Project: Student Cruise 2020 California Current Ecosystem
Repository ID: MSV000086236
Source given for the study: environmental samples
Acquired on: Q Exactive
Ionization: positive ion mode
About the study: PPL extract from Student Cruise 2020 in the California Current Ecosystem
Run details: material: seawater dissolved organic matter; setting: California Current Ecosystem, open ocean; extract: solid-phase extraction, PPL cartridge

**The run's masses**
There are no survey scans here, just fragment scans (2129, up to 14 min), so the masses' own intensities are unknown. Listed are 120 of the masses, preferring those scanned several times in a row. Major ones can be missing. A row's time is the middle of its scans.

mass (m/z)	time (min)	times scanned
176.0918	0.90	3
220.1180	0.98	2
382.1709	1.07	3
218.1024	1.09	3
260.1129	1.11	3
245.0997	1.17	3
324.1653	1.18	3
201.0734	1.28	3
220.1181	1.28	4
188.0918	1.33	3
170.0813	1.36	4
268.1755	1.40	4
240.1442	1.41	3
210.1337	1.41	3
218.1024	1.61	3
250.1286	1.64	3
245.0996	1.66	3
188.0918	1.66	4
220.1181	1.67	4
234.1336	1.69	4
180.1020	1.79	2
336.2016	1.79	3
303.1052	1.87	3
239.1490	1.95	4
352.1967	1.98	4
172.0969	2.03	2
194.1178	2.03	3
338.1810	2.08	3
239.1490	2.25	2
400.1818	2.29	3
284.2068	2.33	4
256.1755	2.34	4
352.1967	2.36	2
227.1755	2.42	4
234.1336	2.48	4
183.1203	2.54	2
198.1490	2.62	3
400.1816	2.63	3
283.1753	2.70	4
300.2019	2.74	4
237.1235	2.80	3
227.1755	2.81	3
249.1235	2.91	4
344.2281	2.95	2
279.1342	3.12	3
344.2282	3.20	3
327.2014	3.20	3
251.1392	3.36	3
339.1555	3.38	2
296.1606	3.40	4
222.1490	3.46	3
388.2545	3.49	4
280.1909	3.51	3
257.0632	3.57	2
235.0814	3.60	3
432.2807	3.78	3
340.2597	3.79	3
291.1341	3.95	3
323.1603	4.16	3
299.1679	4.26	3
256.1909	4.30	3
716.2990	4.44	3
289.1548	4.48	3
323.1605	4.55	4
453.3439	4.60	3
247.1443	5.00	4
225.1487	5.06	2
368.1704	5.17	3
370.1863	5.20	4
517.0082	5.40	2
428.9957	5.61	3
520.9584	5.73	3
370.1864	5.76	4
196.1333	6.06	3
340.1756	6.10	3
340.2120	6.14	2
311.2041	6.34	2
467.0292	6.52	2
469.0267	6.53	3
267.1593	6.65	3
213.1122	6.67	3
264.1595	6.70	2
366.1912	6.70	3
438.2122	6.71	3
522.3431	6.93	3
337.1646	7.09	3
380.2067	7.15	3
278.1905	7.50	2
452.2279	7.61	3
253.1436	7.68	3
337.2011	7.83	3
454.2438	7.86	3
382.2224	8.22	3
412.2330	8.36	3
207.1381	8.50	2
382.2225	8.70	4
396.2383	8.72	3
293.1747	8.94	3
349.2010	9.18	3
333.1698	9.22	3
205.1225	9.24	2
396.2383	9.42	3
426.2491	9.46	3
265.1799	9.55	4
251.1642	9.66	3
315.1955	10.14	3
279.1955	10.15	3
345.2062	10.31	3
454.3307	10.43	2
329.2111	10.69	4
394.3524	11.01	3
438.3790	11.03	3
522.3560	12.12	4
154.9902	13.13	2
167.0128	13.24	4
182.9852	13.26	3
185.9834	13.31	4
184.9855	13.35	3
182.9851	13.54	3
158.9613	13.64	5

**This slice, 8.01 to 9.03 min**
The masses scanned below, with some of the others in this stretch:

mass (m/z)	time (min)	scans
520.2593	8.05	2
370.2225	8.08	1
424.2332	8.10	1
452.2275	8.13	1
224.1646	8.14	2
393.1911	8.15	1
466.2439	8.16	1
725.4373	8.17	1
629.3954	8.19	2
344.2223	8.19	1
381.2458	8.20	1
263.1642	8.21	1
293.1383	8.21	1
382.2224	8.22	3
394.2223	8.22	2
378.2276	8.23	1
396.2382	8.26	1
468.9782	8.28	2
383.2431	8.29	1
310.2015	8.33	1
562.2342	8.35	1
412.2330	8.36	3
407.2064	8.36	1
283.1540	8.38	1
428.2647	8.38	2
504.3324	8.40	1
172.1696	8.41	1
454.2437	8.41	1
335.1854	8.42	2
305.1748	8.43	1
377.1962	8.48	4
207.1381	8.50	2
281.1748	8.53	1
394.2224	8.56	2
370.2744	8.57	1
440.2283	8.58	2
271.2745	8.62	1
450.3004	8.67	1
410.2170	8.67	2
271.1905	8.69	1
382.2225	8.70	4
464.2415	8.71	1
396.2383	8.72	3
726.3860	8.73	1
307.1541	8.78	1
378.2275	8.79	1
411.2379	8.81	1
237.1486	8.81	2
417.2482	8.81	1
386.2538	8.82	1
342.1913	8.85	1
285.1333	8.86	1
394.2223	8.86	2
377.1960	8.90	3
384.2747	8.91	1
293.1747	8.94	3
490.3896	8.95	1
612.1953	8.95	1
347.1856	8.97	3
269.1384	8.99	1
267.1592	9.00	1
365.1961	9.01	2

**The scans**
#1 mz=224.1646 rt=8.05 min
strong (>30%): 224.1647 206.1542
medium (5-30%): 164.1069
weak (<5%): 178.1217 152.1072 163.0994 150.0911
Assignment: Ion C13H22NO2+, likely [M+H]+ of C13H21NO2; structure open.
Peak assignments: 150.0911 C9H12NO+ | 152.1072 C9H14NO+ | 164.1069 C10H14NO+ | 206.1542 C13H20NO+ | 224.1647 precursor

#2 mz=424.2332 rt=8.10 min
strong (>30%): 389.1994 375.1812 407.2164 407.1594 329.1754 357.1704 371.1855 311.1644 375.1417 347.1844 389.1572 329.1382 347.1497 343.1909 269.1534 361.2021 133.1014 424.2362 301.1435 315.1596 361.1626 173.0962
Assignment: Ion C22H34NO7+, likely [M+NH4]+ of C22H30O7; structure open.
Peak assignments: 173.0962 C12H13O+ | 311.1644 C20H23O3+ | 315.1596 C19H23O4+ | 329.1754 C20H25O4+ | 343.1909 C21H27O4+ | 347.1497 C19H23O6+ | 357.1704 C21H25O5+ | 361.2021 C21H29O5+ | 371.1855 C22H27O5+ | 375.1812 C21H27O6+ | 424.2362 precursor

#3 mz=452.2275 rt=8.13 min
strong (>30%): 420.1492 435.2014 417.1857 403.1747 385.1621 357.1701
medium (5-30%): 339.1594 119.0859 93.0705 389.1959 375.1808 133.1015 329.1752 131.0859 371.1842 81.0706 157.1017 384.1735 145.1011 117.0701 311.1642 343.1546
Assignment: Ion C23H34NO8+, likely [M+NH4]+ of C23H30O8; structure open.
Peak assignments: 81.0706 C6H9+ | 93.0705 C7H9+ | 117.0701 C9H9+ | 119.0859 C9H11+ | 131.0859 C10H11+ | 157.1017 C12H13+ | 311.1642 C20H23O3+ | 329.1752 C20H25O4+ | 339.1594 C21H23O4+ | 343.1546 C20H23O5+ | 357.1701 C21H25O5+ | 375.1808 C21H27O6+ | 389.1959 C22H29O6+ | 435.2014 C23H31O8+

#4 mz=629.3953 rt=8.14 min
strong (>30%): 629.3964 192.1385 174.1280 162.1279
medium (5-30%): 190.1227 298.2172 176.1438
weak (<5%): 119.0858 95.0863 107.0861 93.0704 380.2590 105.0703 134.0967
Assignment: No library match. Tentative formulas, best first: C39H53N2O5+, score 0.43. Low-mass fragments fit 174.1280 C12H16N+, 162.1279 C11H16N+, 119.0858 C9H11+, 107.0861 C8H11+, 95.0863 C7H11+, 93.0704 C7H9+.

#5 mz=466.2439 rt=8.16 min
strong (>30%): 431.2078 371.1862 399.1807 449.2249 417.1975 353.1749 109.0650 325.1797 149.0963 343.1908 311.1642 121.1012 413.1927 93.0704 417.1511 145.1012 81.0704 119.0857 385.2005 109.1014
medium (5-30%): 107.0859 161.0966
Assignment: Ion C24H36NO8+, likely [M+NH4]+ of C24H32O8; structure open.
Peak assignments: 81.0704 C6H9+ | 93.0704 C7H9+ | 107.0859 C8H11+ | 109.0650 C7H9O+ | 109.1014 C8H13+ | 119.0857 C9H11+ | 121.1012 C9H13+ | 149.0963 C10H13O+ | 161.0966 C11H13O+ | 343.1908 C21H27O4+ | 353.1749 C22H25O4+ | 371.1862 C22H27O5+ | 399.1807 C23H27O6+ | 431.2078 C24H31O7+

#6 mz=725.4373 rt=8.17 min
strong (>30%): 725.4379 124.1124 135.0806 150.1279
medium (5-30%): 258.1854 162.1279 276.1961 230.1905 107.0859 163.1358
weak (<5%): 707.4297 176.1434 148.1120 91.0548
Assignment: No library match. Tentative formulas, best first: C41H61N2O9+, score 0.56. The first would be C41H60N2O9 as [M+H]+. Under C41H61N2O9+: fragments: 707.4297 C41H59N2O8+, 276.1961 C17H26NO2+, 258.1854 C17H24NO+, 230.1905 C16H24N+, 176.1434 C12H18N+, 162.1279 C11H16N+, 150.1279 C10H16N+, 148.1120 C10H14N+, 135.0806 C9H11O+, 124.1124 C8H14N+, 107.0859 C8H11+, 91.0548 C7H7+.

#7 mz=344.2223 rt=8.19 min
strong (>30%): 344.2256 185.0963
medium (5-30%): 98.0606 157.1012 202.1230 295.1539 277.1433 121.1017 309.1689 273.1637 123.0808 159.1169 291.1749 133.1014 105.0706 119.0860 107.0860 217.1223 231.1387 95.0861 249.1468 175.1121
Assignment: Composition C21H30NO3+; not identified further.
Peak assignments: 95.0861 C7H11+ | 98.0606 C5H8NO+ | 105.0706 C8H9+ | 107.0860 C8H11+ | 119.0860 C9H11+ | 121.1017 C9H13+ | 123.0808 C8H11O+ | 157.1012 C12H13+ | 159.1169 C12H15+ | 175.1121 C12H15O+ | 185.0963 C13H13O+ | 202.1230 C13H16NO+ | 217.1223 C14H17O2+ | 231.1387 C15H19O2+ | 273.1637 C21H21+ | 291.1749 C21H23O+ | 344.2256 precursor

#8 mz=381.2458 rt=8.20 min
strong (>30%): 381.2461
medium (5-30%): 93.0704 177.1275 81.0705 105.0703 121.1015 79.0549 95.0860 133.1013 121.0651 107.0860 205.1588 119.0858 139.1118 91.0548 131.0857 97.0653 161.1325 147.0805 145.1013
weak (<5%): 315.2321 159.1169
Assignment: Precursor ion composition C22H37O3S+; no structure assigned.
Peak assignments: 79.0549 C6H7+ | 81.0705 C6H9+ | 91.0548 C7H7+ | 93.0704 C7H9+ | 95.0860 C7H11+ | 97.0653 C6H9O+ | 105.0703 C8H9+ | 107.0860 C8H11+ | 119.0858 C9H11+ | 121.0651 C8H9O+ | 121.1015 C9H13+ | 131.0857 C10H11+ | 139.1118 C9H15O+ | 147.0805 C10H11O+ | 159.1169 C12H15+ | 161.1325 C12H17+ | 177.1275 C12H17O+ | 205.1588 C14H21O+ | 315.2321 C21H31O2+ | 381.2461 precursor

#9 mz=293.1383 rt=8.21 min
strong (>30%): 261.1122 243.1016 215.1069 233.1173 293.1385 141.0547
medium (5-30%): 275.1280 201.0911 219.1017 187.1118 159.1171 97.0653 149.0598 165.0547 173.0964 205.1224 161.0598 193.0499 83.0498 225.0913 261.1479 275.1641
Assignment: Composition C16H21O5+; not identified further.
Peak assignments: 83.0498 C5H7O+ | 97.0653 C6H9O+ | 141.0547 C7H9O3+ | 149.0598 C9H9O2+ | 159.1171 C12H15+ | 161.0598 C10H9O2+ | 165.0547 C9H9O3+ | 173.0964 C12H13O+ | 187.1118 C13H15O+ | 193.0499 C10H9O4+ | 201.0911 C13H13O2+ | 205.1224 C13H17O2+ | 215.1069 C14H15O2+ | 219.1017 C13H15O3+ | 225.0913 C15H13O2+ | 233.1173 C14H17O3+ | 243.1016 C15H15O3+ | 261.1122 C15H17O4+ | 275.1280 C16H19O4+ | 293.1385 precursor

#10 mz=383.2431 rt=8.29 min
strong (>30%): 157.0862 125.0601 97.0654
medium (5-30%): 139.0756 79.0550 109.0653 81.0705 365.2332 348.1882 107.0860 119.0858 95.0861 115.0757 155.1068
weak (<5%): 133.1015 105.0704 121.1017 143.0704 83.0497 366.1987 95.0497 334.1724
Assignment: Composition C21H35O6+; not identified further.
Peak assignments: 79.0550 C6H7+ | 81.0705 C6H9+ | 83.0497 C5H7O+ | 95.0497 C6H7O+ | 95.0861 C7H11+ | 97.0654 C6H9O+ | 105.0704 C8H9+ | 107.0860 C8H11+ | 109.0653 C7H9O+ | 115.0757 C6H11O2+ | 119.0858 C9H11+ | 121.1017 C9H13+ | 125.0601 C7H9O2+ | 139.0756 C8H11O2+ | 143.0704 C7H11O3+ | 155.1068 C9H15O2+ | 157.0862 C8H13O3+ | 365.2332 C21H33O5+

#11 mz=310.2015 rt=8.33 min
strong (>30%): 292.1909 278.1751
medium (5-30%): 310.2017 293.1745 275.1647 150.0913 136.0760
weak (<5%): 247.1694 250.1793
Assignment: Composition C17H28NO4+; not identified further.
Peak assignments: 150.0913 C9H12NO+ | 247.1694 C16H23O2+ | 275.1647 C17H23O3+ | 278.1751 C16H24NO3+ | 292.1909 C17H26NO3+ | 310.2017 precursor

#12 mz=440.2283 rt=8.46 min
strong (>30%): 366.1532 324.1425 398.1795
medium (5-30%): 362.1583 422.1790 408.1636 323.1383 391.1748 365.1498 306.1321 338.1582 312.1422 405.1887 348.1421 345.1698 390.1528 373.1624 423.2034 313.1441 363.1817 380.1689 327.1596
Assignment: Composition C22H34NO8+; not identified further. A better scan would help confirm this.

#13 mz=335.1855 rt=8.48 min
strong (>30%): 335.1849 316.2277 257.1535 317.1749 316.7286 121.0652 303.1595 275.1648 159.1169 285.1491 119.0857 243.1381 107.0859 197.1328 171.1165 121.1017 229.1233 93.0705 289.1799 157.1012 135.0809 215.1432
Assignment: Composition C19H27O5+; not identified further.
Peak assignments: 93.0705 C7H9+ | 107.0859 C8H11+ | 119.0857 C9H11+ | 121.0652 C8H9O+ | 121.1017 C9H13+ | 135.0809 C9H11O+ | 157.1012 C12H13+ | 159.1169 C12H15+ | 171.1165 C13H15+ | 197.1328 C15H17+ | 215.1432 C15H19O+ | 229.1233 C15H17O2+ | 243.1381 C16H19O2+ | 257.1535 C17H21O2+ | 275.1648 C17H23O3+ | 285.1491 C18H21O3+ | 289.1799 C18H25O3+ | 303.1595 C18H23O4+ | 317.1749 C19H25O4+ | 335.1849 precursor

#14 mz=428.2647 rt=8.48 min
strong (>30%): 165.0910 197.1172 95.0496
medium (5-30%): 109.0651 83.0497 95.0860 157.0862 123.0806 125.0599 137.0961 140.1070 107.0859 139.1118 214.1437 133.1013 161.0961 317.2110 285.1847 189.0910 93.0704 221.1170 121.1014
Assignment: Ion C22H38NO7+, likely [M+H]+ of C22H37NO7; structure open.
Peak assignments: 83.0497 C5H7O+ | 93.0704 C7H9+ | 95.0496 C6H7O+ | 95.0860 C7H11+ | 107.0859 C8H11+ | 109.0651 C7H9O+ | 121.1014 C9H13+ | 123.0806 C8H11O+ | 125.0599 C7H9O2+ | 137.0961 C9H13O+ | 139.1118 C9H15O+ | 140.1070 C8H14NO+ | 157.0862 C8H13O3+ | 161.0961 C11H13O+ | 165.0910 C10H13O2+ | 189.0910 C12H13O2+ | 197.1172 C11H17O3+ | 214.1437 C11H20NO3+ | 221.1170 C13H17O3+

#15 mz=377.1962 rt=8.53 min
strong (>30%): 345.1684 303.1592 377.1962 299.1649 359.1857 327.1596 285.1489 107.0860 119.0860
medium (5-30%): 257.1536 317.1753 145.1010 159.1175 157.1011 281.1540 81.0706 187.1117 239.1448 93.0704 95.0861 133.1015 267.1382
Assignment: Ion C21H29O6+, likely [M+H]+ of C21H28O6; structure open.
Peak assignments: 81.0706 C6H9+ | 93.0704 C7H9+ | 95.0861 C7H11+ | 107.0860 C8H11+ | 119.0860 C9H11+ | 157.1011 C12H13+ | 159.1175 C12H15+ | 187.1117 C13H15O+ | 239.1448 C17H19O+ | 257.1536 C17H21O2+ | 267.1382 C18H19O2+ | 281.1540 C19H21O2+ | 285.1489 C18H21O3+ | 299.1649 C19H23O3+ | 303.1592 C18H23O4+ | 317.1753 C19H25O4+ | 327.1596 C20H23O4+ | 359.1857 C21H27O5+ | 377.1962 precursor

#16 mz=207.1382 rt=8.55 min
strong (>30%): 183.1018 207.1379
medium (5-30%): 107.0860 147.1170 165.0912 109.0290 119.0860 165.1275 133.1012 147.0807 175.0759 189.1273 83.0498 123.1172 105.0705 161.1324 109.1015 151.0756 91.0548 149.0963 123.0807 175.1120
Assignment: Composition C13H19O2+; not identified further.

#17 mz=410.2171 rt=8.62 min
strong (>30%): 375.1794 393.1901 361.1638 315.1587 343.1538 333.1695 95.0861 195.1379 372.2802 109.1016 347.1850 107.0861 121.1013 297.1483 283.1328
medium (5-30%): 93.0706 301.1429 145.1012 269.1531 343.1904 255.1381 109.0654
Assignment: Ion C21H32NO7+, likely [M+NH4]+ of C21H28O7; structure open.

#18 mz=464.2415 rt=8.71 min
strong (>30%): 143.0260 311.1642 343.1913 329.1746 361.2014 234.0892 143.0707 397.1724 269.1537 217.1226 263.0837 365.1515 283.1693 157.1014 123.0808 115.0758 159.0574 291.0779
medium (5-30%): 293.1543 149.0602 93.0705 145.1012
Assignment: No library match. No confident formula. Low-mass fragments fit 157.1014 C12H13+, 143.0707 C7H11O3+, 123.0808 C8H11O+, 115.0758 C6H11O2+, 93.0705 C7H9+.

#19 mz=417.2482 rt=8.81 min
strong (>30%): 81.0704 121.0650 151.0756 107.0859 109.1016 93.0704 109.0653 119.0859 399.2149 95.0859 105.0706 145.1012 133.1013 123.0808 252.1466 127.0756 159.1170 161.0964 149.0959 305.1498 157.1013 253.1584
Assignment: Best ion formula, uncertain: C21H37O8+.
Peak assignments: 81.0704 C6H9+ | 93.0704 C7H9+ | 95.0859 C7H11+ | 105.0706 C8H9+ | 107.0859 C8H11+ | 109.0653 C7H9O+ | 109.1016 C8H13+ | 119.0859 C9H11+ | 121.0650 C8H9O+ | 123.0808 C8H11O+ | 127.0756 C7H11O2+ | 149.0959 C10H13O+ | 151.0756 C9H11O2+ | 157.1013 C12H13+ | 159.1170 C12H15+ | 161.0964 C11H13O+

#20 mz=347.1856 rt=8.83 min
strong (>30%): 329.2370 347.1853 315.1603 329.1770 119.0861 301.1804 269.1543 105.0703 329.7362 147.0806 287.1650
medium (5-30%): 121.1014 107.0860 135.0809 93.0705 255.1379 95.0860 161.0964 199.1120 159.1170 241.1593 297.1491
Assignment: Composition C20H27O5+; not identified further.
Peak assignments: 93.0705 C7H9+ | 95.0860 C7H11+ | 105.0703 C8H9+ | 107.0860 C8H11+ | 119.0861 C9H11+ | 121.1014 C9H13+ | 135.0809 C9H11O+ | 147.0806 C10H11O+ | 159.1170 C12H15+ | 161.0964 C11H13O+ | 199.1120 C14H15O+ | 241.1593 C17H21O+ | 255.1379 C17H19O2+ | 269.1543 C18H21O2+ | 287.1650 C18H23O3+ | 297.1491 C19H21O3+ | 301.1804 C19H25O3+ | 315.1603 C19H23O4+ | 329.1770 C20H25O4+ | 347.1853 precursor

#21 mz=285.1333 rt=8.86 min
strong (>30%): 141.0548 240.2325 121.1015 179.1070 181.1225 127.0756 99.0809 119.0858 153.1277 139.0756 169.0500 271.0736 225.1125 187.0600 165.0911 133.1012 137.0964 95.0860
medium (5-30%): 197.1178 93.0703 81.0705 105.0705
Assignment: Ion C14H21O6+, likely [M+H]+ of C14H20O6; structure open.
Peak assignments: 81.0705 C6H9+ | 93.0703 C7H9+ | 95.0860 C7H11+ | 99.0809 C6H11O+ | 105.0705 C8H9+ | 119.0858 C9H11+ | 121.1015 C9H13+ | 127.0756 C7H11O2+ | 137.0964 C9H13O+ | 139.0756 C8H11O2+ | 141.0548 C7H9O3+ | 153.1277 C10H17O+ | 165.0911 C10H13O2+ | 169.0500 C8H9O4+ | 179.1070 C11H15O2+ | 181.1225 C11H17O2+ | 187.0600 C8H11O5+ | 197.1178 C11H17O3+ | 225.1125 C12H17O4+

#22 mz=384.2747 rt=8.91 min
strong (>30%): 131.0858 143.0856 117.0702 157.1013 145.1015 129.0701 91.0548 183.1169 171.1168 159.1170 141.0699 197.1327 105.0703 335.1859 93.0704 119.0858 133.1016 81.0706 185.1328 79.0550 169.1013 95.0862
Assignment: Ion C21H38NO5+, likely [M+NH4]+ of C21H34O5; structure open.
Peak assignments: 79.0550 C6H7+ | 81.0706 C6H9+ | 91.0548 C7H7+ | 93.0704 C7H9+ | 95.0862 C7H11+ | 105.0703 C8H9+ | 117.0702 C9H9+ | 119.0858 C9H11+ | 129.0701 C10H9+ | 131.0858 C10H11+ | 141.0699 C11H9+ | 143.0856 C11H11+ | 157.1013 C12H13+ | 159.1170 C12H15+ | 169.1013 C13H13+ | 171.1168 C13H15+ | 183.1169 C14H15+ | 185.1328 C14H17+ | 197.1327 C15H17+

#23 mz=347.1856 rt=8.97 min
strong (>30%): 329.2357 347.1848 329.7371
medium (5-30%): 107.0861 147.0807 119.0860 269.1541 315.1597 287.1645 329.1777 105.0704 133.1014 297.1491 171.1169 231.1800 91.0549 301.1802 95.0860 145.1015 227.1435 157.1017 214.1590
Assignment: Composition C20H27O5+; not identified further.
Peak assignments: 91.0549 C7H7+ | 95.0860 C7H11+ | 105.0704 C8H9+ | 107.0861 C8H11+ | 119.0860 C9H11+ | 147.0807 C10H11O+ | 157.1017 C12H13+ | 171.1169 C13H15+ | 227.1435 C16H19O+ | 269.1541 C18H21O2+ | 287.1645 C18H23O3+ | 297.1491 C19H21O3+ | 301.1802 C19H25O3+ | 315.1597 C19H23O4+ | 347.1848 precursor

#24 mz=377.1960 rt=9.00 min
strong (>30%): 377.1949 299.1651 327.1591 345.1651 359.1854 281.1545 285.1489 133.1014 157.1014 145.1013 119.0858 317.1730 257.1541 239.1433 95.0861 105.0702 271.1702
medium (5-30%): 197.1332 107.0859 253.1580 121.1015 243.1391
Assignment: Ion C21H29O6+, likely [M+H]+ of C21H28O6; structure open. Class: Prenol lipids.
Peak assignments: 95.0861 C7H11+ | 105.0702 C8H9+ | 107.0859 C8H11+ | 119.0858 C9H11+ | 121.1015 C9H13+ | 157.1014 C12H13+ | 197.1332 C15H17+ | 239.1433 C17H19O+ | 243.1391 C16H19O2+ | 257.1541 C17H21O2+ | 271.1702 C18H23O2+ | 281.1545 C19H21O2+ | 285.1489 C18H21O3+ | 299.1651 C19H23O3+ | 327.1591 C20H23O4+ | 359.1854 C21H27O5+ | 377.1949 precursor

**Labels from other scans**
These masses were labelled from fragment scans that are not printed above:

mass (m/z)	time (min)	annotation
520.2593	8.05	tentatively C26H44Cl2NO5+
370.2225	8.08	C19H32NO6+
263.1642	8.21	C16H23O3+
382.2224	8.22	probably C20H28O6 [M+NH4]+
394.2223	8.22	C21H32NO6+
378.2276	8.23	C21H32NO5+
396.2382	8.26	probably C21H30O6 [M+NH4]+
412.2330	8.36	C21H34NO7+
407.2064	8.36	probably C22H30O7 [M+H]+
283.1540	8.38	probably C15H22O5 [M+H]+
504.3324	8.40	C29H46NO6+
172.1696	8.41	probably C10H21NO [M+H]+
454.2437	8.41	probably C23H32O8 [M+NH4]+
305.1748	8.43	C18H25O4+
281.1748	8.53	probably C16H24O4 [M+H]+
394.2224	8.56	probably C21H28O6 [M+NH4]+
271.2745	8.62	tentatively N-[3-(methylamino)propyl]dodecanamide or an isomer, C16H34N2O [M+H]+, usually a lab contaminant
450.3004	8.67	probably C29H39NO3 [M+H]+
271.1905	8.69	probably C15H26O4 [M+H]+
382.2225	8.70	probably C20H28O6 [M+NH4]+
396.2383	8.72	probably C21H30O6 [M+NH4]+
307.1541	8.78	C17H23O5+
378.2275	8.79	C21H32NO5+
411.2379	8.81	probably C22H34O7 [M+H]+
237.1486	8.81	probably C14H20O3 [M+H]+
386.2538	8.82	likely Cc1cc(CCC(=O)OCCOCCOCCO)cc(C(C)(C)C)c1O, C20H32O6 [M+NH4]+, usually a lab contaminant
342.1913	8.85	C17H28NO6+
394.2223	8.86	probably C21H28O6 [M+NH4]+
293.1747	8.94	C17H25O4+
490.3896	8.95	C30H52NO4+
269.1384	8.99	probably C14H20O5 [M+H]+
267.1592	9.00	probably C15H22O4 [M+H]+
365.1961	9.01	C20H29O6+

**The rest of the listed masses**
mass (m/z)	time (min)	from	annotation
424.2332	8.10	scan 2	probably C22H30O7 [M+NH4]+
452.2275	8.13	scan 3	probably C23H30O8 [M+NH4]+
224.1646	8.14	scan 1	probably C13H21NO2 [M+H]+
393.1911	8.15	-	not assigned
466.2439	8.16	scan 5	probably C24H32O8 [M+NH4]+
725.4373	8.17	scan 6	not assigned
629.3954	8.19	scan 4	not assigned
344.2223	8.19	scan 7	C21H30NO3+
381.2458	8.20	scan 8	C22H37O3S+
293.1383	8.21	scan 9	C16H21O5+
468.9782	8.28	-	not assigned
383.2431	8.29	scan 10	C21H35O6+
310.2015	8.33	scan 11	C17H28NO4+
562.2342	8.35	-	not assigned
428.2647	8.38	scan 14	probably C22H37NO7 [M+H]+
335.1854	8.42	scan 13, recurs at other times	C19H27O5+ (perhaps background, or a peak's tail)
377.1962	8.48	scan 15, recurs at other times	probably C21H28O6 [M+H]+ (perhaps background, or a peak's tail)
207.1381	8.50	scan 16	probably C13H19O2+
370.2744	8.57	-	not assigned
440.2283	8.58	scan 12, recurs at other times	probably C22H34NO8+ (perhaps background, or a peak's tail)
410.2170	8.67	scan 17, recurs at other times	probably C21H28O7 [M+NH4]+ (perhaps background, or a peak's tail)
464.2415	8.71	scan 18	not assigned
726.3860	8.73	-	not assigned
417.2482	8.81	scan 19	tentatively C21H37O8+
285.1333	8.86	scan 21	probably C14H20O6 [M+H]+
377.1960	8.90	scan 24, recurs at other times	probably C21H28O6 [M+H]+ (perhaps background, or a peak's tail)
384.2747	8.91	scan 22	probably C21H34O5 [M+NH4]+
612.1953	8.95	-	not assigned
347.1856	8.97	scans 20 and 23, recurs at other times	C20H27O5+ (perhaps background, or a peak's tail)